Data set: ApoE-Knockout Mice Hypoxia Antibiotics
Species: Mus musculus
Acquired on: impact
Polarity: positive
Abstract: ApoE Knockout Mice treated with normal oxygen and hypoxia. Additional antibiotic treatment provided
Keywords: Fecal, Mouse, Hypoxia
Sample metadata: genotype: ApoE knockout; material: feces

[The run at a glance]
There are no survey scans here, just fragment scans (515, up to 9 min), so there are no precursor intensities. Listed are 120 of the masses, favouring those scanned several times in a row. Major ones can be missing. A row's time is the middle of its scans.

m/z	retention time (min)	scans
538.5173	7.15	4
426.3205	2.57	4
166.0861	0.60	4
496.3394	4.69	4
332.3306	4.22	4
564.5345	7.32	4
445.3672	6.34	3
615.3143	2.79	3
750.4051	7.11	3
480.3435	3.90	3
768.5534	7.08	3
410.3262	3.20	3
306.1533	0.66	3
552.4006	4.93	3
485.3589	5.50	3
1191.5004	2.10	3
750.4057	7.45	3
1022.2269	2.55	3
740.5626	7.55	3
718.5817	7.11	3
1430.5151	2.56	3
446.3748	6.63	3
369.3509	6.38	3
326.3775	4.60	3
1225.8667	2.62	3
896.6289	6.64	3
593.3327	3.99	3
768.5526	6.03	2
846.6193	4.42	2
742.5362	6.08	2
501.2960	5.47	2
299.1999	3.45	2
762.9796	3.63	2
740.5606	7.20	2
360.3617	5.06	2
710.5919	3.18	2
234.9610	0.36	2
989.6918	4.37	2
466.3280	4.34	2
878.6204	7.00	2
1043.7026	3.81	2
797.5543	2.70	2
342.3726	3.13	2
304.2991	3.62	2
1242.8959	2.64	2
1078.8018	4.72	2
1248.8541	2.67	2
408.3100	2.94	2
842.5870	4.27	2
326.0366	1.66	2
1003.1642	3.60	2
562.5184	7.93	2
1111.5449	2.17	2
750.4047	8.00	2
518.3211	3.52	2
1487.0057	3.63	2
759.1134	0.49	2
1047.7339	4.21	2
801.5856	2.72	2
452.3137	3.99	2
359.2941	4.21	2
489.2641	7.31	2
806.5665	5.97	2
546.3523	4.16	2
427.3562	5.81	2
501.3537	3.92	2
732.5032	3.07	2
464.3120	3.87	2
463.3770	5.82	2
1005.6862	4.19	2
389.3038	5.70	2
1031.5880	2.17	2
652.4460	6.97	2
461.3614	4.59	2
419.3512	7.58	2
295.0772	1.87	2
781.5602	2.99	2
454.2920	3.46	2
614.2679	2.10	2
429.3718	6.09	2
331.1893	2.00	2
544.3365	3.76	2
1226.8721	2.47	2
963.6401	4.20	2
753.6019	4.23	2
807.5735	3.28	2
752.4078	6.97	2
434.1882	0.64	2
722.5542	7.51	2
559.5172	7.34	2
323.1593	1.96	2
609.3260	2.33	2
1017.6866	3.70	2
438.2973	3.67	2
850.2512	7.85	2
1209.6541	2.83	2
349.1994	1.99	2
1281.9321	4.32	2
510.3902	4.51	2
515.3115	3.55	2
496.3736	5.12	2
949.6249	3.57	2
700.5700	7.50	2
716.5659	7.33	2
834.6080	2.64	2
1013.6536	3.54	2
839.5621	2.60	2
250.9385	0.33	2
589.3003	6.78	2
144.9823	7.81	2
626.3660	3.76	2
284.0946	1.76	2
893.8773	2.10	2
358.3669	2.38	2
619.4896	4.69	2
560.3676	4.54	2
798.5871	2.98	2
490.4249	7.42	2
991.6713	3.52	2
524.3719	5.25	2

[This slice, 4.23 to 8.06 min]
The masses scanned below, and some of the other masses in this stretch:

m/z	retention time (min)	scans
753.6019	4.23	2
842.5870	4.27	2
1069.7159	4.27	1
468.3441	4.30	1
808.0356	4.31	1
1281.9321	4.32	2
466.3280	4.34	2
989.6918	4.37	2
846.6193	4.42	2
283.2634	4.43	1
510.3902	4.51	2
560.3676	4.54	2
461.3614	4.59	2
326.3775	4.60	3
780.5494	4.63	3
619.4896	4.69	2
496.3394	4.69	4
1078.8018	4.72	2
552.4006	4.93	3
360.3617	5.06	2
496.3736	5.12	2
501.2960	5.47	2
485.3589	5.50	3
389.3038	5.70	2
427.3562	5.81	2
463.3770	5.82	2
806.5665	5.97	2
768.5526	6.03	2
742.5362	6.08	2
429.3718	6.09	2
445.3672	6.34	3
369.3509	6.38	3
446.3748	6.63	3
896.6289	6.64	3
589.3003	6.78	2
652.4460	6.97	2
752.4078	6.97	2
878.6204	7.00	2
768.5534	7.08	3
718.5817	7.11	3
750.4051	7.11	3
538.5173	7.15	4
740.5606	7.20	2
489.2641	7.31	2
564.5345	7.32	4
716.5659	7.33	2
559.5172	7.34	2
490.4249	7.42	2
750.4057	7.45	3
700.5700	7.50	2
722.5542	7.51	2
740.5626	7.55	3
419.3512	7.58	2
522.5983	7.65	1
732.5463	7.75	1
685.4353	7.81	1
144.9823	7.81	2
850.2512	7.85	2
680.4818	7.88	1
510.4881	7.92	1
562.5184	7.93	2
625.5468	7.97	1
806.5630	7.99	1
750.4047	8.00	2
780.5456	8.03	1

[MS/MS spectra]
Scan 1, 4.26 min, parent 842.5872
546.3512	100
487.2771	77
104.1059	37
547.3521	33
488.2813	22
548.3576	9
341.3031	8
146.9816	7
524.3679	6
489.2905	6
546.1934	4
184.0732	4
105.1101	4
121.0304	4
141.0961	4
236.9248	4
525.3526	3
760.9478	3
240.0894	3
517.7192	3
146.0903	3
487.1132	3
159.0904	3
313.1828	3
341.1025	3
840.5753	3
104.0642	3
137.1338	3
Ion formula probably C46H85NO10P+. A better scan would help confirm this. Estimated probability 0.76.
Peak formulas, by exact mass: 104.1059 C5H14NO+; 184.0732 C5H15NO4P+; 341.3031 C21H41O3+; 524.3679 C26H55NO7P+; 546.3512 C28H53NO7P+

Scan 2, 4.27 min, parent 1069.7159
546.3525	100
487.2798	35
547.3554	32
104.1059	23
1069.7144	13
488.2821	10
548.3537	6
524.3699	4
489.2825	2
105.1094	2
The ion is C52H108N2NaO14P2+. Much of the strong signal is not assigned to this ion.

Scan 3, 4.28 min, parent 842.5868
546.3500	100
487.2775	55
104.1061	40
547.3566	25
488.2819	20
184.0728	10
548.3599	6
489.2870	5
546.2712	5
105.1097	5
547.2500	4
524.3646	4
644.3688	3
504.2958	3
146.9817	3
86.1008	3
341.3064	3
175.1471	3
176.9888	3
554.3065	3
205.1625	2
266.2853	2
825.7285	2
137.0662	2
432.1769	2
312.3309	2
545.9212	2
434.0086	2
Ion formula probably C46H85NO10P+. A better scan would help confirm this. Estimated probability 0.74.
Peak formulas, by exact mass: 104.1061 C5H14NO+; 184.0728 C5H15NO4P+; 547.3566 C25H56O10P+

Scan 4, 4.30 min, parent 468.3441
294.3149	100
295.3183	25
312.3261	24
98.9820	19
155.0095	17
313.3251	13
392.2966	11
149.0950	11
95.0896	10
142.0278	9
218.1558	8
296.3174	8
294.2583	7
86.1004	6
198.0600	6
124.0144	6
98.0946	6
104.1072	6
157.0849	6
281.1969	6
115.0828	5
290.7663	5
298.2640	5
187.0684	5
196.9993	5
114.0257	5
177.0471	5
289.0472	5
Ion C23H51NO6P+, likely [M+H]+ of C23H50NO6P; structure open. Estimated probability 0.76.
Peak formulas, by exact mass: 104.1072 C5H14NO+; 124.0144 C2H7NO3P+; 149.0950 C10H13O+; 155.0095 C3H8O5P+; 157.0849 C8H13O3+; 294.3149 C20H40N+

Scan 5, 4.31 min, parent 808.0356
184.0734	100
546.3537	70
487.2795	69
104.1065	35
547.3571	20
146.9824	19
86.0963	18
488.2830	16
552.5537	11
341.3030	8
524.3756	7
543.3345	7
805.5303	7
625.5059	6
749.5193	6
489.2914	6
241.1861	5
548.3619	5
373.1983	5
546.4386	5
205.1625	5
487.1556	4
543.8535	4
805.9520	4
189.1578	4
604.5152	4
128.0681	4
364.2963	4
By mass alone: 104.1065 C5H14NO+, 86.0963 C5H12N+. Often a marker: 104.1065 (choline); isomers are possible. No formula scored well. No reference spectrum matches.

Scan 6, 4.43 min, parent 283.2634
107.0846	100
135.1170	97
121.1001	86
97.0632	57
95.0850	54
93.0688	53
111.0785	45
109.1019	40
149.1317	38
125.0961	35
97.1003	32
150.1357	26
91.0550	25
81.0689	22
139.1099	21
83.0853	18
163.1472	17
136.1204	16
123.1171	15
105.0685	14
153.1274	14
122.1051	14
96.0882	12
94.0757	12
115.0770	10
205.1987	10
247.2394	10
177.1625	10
Ion C18H35O2+, likely [M+H]+ of C18H34O2; structure open. Estimated probability 0.86.
Peak formulas, by exact mass: 81.0689 C6H9+; 83.0853 C6H11+; 93.0688 C7H9+; 95.0850 C7H11+ (loss of C11H24O2); 97.1003 C7H13+ (loss of C11H22O2); 105.0685 C8H9+; 107.0846 C8H11+; 121.1001 C9H13+; 123.1171 C9H15+ (loss of C9H20O2); 125.0961 C8H13O+ (loss of C10H22O); 135.1170 C10H15+; 149.1317 C11H17+; 153.1274 C10H17O+ (loss of C8H18O)

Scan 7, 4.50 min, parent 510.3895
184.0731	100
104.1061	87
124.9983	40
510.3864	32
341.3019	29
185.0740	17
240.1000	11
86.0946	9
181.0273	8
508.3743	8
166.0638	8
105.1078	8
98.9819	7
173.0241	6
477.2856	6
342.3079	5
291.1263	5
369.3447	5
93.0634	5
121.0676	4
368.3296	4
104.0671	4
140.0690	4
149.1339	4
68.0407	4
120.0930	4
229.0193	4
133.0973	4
Probably LPC O-18:0, C26H56NO6P, as [M+H]+. Estimated probability 0.73.
Peak formulas, by exact mass: 104.1061 C5H14NO+; 124.9983 C2H6O4P+; 184.0731 C5H15NO4P+; 510.3864 C26H57NO6P+ precursor

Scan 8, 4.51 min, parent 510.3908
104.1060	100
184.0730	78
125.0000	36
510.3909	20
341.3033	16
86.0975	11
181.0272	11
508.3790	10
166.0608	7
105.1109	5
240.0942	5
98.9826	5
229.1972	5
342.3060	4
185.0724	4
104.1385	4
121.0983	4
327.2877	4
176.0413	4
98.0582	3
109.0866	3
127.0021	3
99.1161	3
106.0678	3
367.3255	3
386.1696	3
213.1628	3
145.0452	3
Probably LPC O-18:0, C26H56NO6P, as [M+H]+. Estimated probability 0.73.
Peak formulas, by exact mass: 104.1060 C5H14NO+; 125.0000 C2H6O4P+; 184.0730 C5H15NO4P+; 341.3033 C21H41O3+; 510.3909 C26H57NO6P+ precursor

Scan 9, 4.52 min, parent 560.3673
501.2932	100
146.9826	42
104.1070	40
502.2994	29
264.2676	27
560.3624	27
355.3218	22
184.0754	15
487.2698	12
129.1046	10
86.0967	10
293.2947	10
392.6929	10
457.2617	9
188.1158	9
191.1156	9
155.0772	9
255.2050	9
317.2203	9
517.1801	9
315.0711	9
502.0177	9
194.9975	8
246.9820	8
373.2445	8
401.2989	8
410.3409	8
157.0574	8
Tentatively the lipid PC O-19:0 (C27H56NO7P, [M+Na]+). Estimated probability 0.60.
Peak formulas, by exact mass: 86.0967 C5H12N+; 104.1070 C5H14NO+; 146.9826 C4H4O4P+; 184.0754 C12H10NO+; 264.2676 C18H34N+; 317.2203 C15H35NaO3P+; 355.3218 C25H41N+•; 501.2932 C24H47NaO7P+ (loss of C3H9N); 560.3624 C27H56NNaO7P+ precursor

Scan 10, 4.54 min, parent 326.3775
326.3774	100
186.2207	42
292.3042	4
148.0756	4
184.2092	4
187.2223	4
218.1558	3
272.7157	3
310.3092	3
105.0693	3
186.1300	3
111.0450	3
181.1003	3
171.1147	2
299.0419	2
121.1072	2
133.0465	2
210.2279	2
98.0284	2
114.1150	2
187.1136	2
Likely Didecyl-dimethylammonium, CCCCCCCCCC[N+](C)(C)CCCCCCCCCC or a close isomer (C22H48N, [M]+). Estimated probability 0.82. Likely class: Organonitrogen compounds.
Possible structures for C22H48N [M]+ (probability): 0.34 Didecyl-dimethylammonium, CCCCCCCCCC[N+](C)(C)CCCCCCCCCC; 0.66 other
Peak formulas, by exact mass: 186.2207 C12H28N+ (loss of C10H20); 326.3774 C22H48N+ precursor

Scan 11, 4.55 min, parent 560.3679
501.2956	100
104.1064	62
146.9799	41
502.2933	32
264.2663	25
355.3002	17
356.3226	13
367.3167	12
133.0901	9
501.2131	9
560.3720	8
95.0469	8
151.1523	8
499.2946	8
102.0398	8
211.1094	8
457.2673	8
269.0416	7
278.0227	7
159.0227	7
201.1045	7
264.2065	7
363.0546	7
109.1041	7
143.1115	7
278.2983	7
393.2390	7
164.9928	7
The ion is C27H56NNaO7P+.

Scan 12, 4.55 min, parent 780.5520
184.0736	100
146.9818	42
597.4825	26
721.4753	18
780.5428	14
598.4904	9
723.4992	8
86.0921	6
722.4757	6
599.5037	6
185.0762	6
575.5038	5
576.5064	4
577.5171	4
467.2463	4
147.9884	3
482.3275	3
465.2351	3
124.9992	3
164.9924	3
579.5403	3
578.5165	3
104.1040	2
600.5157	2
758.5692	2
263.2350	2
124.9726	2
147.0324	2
Ion formula probably C42H80NNaO8P+.

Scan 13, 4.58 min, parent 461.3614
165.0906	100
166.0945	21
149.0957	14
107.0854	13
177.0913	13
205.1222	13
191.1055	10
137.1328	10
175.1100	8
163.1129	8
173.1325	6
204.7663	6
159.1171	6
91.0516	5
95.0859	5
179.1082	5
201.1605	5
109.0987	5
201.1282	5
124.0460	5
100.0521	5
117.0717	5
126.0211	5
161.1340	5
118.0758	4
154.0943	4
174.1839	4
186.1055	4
Ion C29H49O4+, likely [M+H]+ of C29H48O4; structure open. A better scan would help confirm this. Estimated probability 0.76.
Possible structures for C29H48O4 [M+H]+ (probability): 0.33 13'-carboxy-alpha-tocopherol, Cc1c(C)c2c(c(C)c1O)CCC(C)(CCCC(C)CCCC(C)CCCC(C)C(=O)O)O2; 0.67 other
Peak formulas, by exact mass: 95.0859 C7H11+; 107.0854 C8H11+; 137.1328 C10H17+; 149.0957 C10H13O+; 159.1171 C12H15+; 165.0906 C10H13O2+; 173.1325 C13H17+; 191.1055 C12H15O2+; 205.1222 C13H17O2+

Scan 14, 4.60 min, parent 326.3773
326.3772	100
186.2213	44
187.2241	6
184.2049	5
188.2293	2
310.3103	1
Tentatively Didecyl-dimethylammonium, CCCCCCCCCC[N+](C)(C)CCCCCCCCCC or a related isomer (C22H48N, [M]+). A better scan would help confirm this. Estimated probability 0.54.
Peak formulas, by exact mass: 184.2049 C12H26N+ (loss of C10H22); 186.2213 C12H28N+ (loss of C10H20); 326.3772 C22H48N+ precursor

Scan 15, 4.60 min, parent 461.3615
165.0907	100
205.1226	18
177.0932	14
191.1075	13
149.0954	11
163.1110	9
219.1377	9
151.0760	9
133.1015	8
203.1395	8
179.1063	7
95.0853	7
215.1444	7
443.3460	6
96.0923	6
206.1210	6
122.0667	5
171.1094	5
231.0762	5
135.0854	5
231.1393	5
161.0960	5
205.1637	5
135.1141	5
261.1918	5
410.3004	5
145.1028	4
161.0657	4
Ion C29H49O4+, likely [M+H]+ of C29H48O4; structure open. Estimated probability 0.82.
Possible structures for C29H48O4 [M+H]+ (probability): 0.40 13'-carboxy-alpha-tocopherol, Cc1c(C)c2c(c(C)c1O)CCC(C)(CCCC(C)CCCC(C)CCCC(C)C(=O)O)O2; 0.60 other
Peak formulas, by exact mass: 95.0853 C7H11+; 133.1015 C10H13+; 149.0954 C10H13O+; 161.0960 C11H13O+; 163.1110 C11H15O+; 165.0907 C10H13O2+; 179.1063 C11H15O2+; 219.1377 C14H19O2+

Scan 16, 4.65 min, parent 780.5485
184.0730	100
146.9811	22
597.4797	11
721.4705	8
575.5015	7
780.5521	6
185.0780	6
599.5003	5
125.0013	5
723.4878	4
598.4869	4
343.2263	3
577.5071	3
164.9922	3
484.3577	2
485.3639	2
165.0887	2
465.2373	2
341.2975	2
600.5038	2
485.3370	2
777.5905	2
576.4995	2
Ion formula probably C42H80NNaO8P+. Estimated probability 0.62. Likely class: Glycerophospholipids.
Peak formulas, by exact mass: 146.9811 C2H5NaO4P+; 575.5015 C37H67O4+; 723.4878 C39H73NaO8P+ (loss of C3H7N); 780.5521 C42H80NNaO8P+ precursor

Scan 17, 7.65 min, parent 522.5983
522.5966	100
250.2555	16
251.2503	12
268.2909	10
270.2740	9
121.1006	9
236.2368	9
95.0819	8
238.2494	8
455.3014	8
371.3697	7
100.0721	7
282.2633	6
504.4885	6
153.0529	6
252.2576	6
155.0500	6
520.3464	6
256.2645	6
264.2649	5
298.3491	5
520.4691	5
Ion formula probably C36H76N+. A better scan would help confirm this.

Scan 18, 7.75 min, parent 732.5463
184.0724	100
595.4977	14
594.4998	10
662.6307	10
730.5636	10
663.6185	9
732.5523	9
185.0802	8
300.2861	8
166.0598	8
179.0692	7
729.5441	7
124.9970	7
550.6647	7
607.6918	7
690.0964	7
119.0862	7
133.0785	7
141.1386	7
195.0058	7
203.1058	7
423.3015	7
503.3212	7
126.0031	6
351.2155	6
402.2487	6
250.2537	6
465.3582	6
By mass alone: 166.0598 C7H8N3O2+, 141.1386 C8H17N2+. No formula scored well. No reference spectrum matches.

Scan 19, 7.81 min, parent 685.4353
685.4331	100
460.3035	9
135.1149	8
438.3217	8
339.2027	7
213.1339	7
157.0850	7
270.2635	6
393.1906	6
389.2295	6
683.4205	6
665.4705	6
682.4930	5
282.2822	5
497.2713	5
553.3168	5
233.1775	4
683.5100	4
Ion formula probably C42H63NaO4P+. Another ion of the same compound would help confirm this.

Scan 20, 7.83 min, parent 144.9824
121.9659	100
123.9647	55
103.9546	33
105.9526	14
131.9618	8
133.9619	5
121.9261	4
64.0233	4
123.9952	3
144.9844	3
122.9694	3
Reads as inorganic or metal-containing ion. Estimated probability 0.80.

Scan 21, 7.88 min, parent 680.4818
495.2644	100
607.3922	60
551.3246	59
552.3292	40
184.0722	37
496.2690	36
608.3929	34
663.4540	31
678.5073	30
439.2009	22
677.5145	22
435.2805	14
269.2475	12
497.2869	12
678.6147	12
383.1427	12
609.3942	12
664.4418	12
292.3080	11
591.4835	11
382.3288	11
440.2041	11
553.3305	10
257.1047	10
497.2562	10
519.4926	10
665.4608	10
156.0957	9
Ion formula probably C42H67NO4P+.

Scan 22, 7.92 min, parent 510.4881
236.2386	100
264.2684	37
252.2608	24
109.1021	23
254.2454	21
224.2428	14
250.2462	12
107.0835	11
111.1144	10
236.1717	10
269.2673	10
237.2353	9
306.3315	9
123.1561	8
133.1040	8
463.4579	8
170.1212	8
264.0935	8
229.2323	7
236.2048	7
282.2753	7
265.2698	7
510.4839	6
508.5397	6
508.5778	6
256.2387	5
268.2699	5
Ion formula probably C32H64NO3+.

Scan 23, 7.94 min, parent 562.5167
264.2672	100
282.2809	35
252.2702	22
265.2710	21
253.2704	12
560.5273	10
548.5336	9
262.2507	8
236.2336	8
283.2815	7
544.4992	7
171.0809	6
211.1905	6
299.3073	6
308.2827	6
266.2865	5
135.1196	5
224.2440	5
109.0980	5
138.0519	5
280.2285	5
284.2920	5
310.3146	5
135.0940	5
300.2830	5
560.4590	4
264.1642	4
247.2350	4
Ion C36H68NO3+, likely [M+H]+ of C36H67NO3; structure open. A better scan would help confirm this. Estimated probability 0.80.
Peak formulas, by exact mass: 262.2507 C18H32N+; 264.2672 C18H34N+

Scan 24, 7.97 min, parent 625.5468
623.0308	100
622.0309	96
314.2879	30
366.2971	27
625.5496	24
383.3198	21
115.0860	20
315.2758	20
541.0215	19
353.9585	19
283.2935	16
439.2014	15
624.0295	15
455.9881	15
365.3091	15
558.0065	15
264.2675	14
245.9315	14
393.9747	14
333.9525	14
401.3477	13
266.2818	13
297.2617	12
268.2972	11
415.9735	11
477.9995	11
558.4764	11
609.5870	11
By mass alone: 115.0860 C5H11N2O+. No formula scored well. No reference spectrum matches.

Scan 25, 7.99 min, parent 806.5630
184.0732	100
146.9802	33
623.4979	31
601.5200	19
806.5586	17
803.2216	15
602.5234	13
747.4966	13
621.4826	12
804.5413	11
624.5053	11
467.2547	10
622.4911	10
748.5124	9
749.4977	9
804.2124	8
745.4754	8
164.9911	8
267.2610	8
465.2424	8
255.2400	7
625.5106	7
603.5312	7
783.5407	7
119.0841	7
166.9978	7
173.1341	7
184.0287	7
Ion formula probably C44H82NNaO8P+. A better scan would help confirm this. Estimated probability 0.70.
Peak formulas, by exact mass: 119.0841 C9H11+; 146.9802 C2H5NaO4P+; 164.9911 C2H7NaO5P+; 467.2547 C25H40O6P+; 601.5200 C42H67NO+•; 624.5053 C35H72NNaO4P+ (loss of C9H10O4); 806.5586 C44H82NNaO8P+ precursor

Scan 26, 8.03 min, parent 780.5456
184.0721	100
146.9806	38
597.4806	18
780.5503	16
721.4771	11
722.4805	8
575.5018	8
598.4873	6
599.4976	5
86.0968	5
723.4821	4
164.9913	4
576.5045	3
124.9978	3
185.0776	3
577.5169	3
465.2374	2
Ion formula probably C42H80NNaO8P+. Estimated probability 0.62.
Peak formulas, by exact mass: 86.0968 C5H12N+; 146.9806 C2H5NaO4P+; 575.5018 C37H67O4+; 599.4976 C37H68NaO4+ (loss of C5H12NO4P); 721.4771 C39H71NaO8P+ (loss of C3H9N); 780.5503 C42H80NNaO8P+ precursor

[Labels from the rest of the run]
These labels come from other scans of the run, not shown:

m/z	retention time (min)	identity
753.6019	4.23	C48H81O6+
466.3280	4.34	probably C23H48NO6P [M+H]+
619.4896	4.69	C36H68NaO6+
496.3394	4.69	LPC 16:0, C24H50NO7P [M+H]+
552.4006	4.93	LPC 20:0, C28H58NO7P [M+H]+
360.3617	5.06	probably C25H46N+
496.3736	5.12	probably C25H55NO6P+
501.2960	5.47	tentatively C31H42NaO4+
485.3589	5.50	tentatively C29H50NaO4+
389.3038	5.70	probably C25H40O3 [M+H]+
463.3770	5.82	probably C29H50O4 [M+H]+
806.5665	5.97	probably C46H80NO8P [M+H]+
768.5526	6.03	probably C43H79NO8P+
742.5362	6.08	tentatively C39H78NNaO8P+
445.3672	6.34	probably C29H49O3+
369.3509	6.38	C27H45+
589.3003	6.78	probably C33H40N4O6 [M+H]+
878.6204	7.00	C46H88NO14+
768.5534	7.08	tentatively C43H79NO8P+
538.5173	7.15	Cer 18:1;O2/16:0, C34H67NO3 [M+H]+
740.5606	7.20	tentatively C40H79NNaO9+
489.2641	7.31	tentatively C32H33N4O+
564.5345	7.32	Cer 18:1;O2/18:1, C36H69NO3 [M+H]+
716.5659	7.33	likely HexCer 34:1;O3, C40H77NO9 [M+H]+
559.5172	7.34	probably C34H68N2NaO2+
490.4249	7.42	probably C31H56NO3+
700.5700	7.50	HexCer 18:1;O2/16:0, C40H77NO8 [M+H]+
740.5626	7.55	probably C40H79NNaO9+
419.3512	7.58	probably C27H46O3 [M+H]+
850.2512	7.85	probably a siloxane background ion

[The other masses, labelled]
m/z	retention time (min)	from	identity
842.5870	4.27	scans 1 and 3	tentatively C46H85NO10P+
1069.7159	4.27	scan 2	probably C52H108N2NaO14P2+ (the spectrum may be mixed)
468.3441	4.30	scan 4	probably C23H50NO6P [M+H]+
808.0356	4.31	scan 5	unknown
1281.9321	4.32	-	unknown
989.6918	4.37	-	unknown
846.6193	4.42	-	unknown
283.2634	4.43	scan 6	probably C18H34O2 [M+H]+
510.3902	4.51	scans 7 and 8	likely LPC O-18:0, C26H56NO6P [M+H]+
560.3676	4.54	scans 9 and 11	tentatively PC O-19:0, C27H56NO7P [M+Na]+
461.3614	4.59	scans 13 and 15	probably C29H48O4 [M+H]+
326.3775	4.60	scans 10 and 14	likely Didecyl-dimethylammonium or an isomer, C22H48N [M]+, usually a lab contaminant
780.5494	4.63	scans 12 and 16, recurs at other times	tentatively C42H80NNaO8P+ (perhaps background, or a peak's tail)
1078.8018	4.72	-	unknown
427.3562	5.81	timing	probably [M+H-2H2O]+ of the molecule that gives 463.3770 (C29H50O4)
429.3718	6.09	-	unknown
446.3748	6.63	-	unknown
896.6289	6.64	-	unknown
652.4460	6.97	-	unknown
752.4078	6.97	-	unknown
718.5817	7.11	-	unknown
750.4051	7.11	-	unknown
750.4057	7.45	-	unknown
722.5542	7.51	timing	probably [M+Na]+ of the molecule that gives 700.5700 (HexCer 18:1;O2/16:0)
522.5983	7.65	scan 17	tentatively C36H76N+
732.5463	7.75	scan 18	unknown
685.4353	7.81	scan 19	tentatively C42H63NaO4P+
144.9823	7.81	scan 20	probably an inorganic or metal-containing ion
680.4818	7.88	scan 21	tentatively C42H67NO4P+
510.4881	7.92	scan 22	tentatively C32H64NO3+
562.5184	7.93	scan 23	probably C36H67NO3 [M+H]+
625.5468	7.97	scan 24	unknown
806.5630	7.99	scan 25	tentatively C44H82NNaO8P+
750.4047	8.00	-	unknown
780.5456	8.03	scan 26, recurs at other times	tentatively C42H80NNaO8P+ (perhaps background, or a peak's tail)

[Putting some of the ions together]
- At 5.82 min, 2 masses probably come from one molecule, C29H50O4: 463.3770 [M+H]+ and 427.3562 [M+H-2H2O]+.
- At 7.50 min, 2 masses probably come from one molecule, HexCer 18:1;O2/16:0 (C40H77NO8): 700.5700 [M+H]+ and 722.5542 [M+Na]+.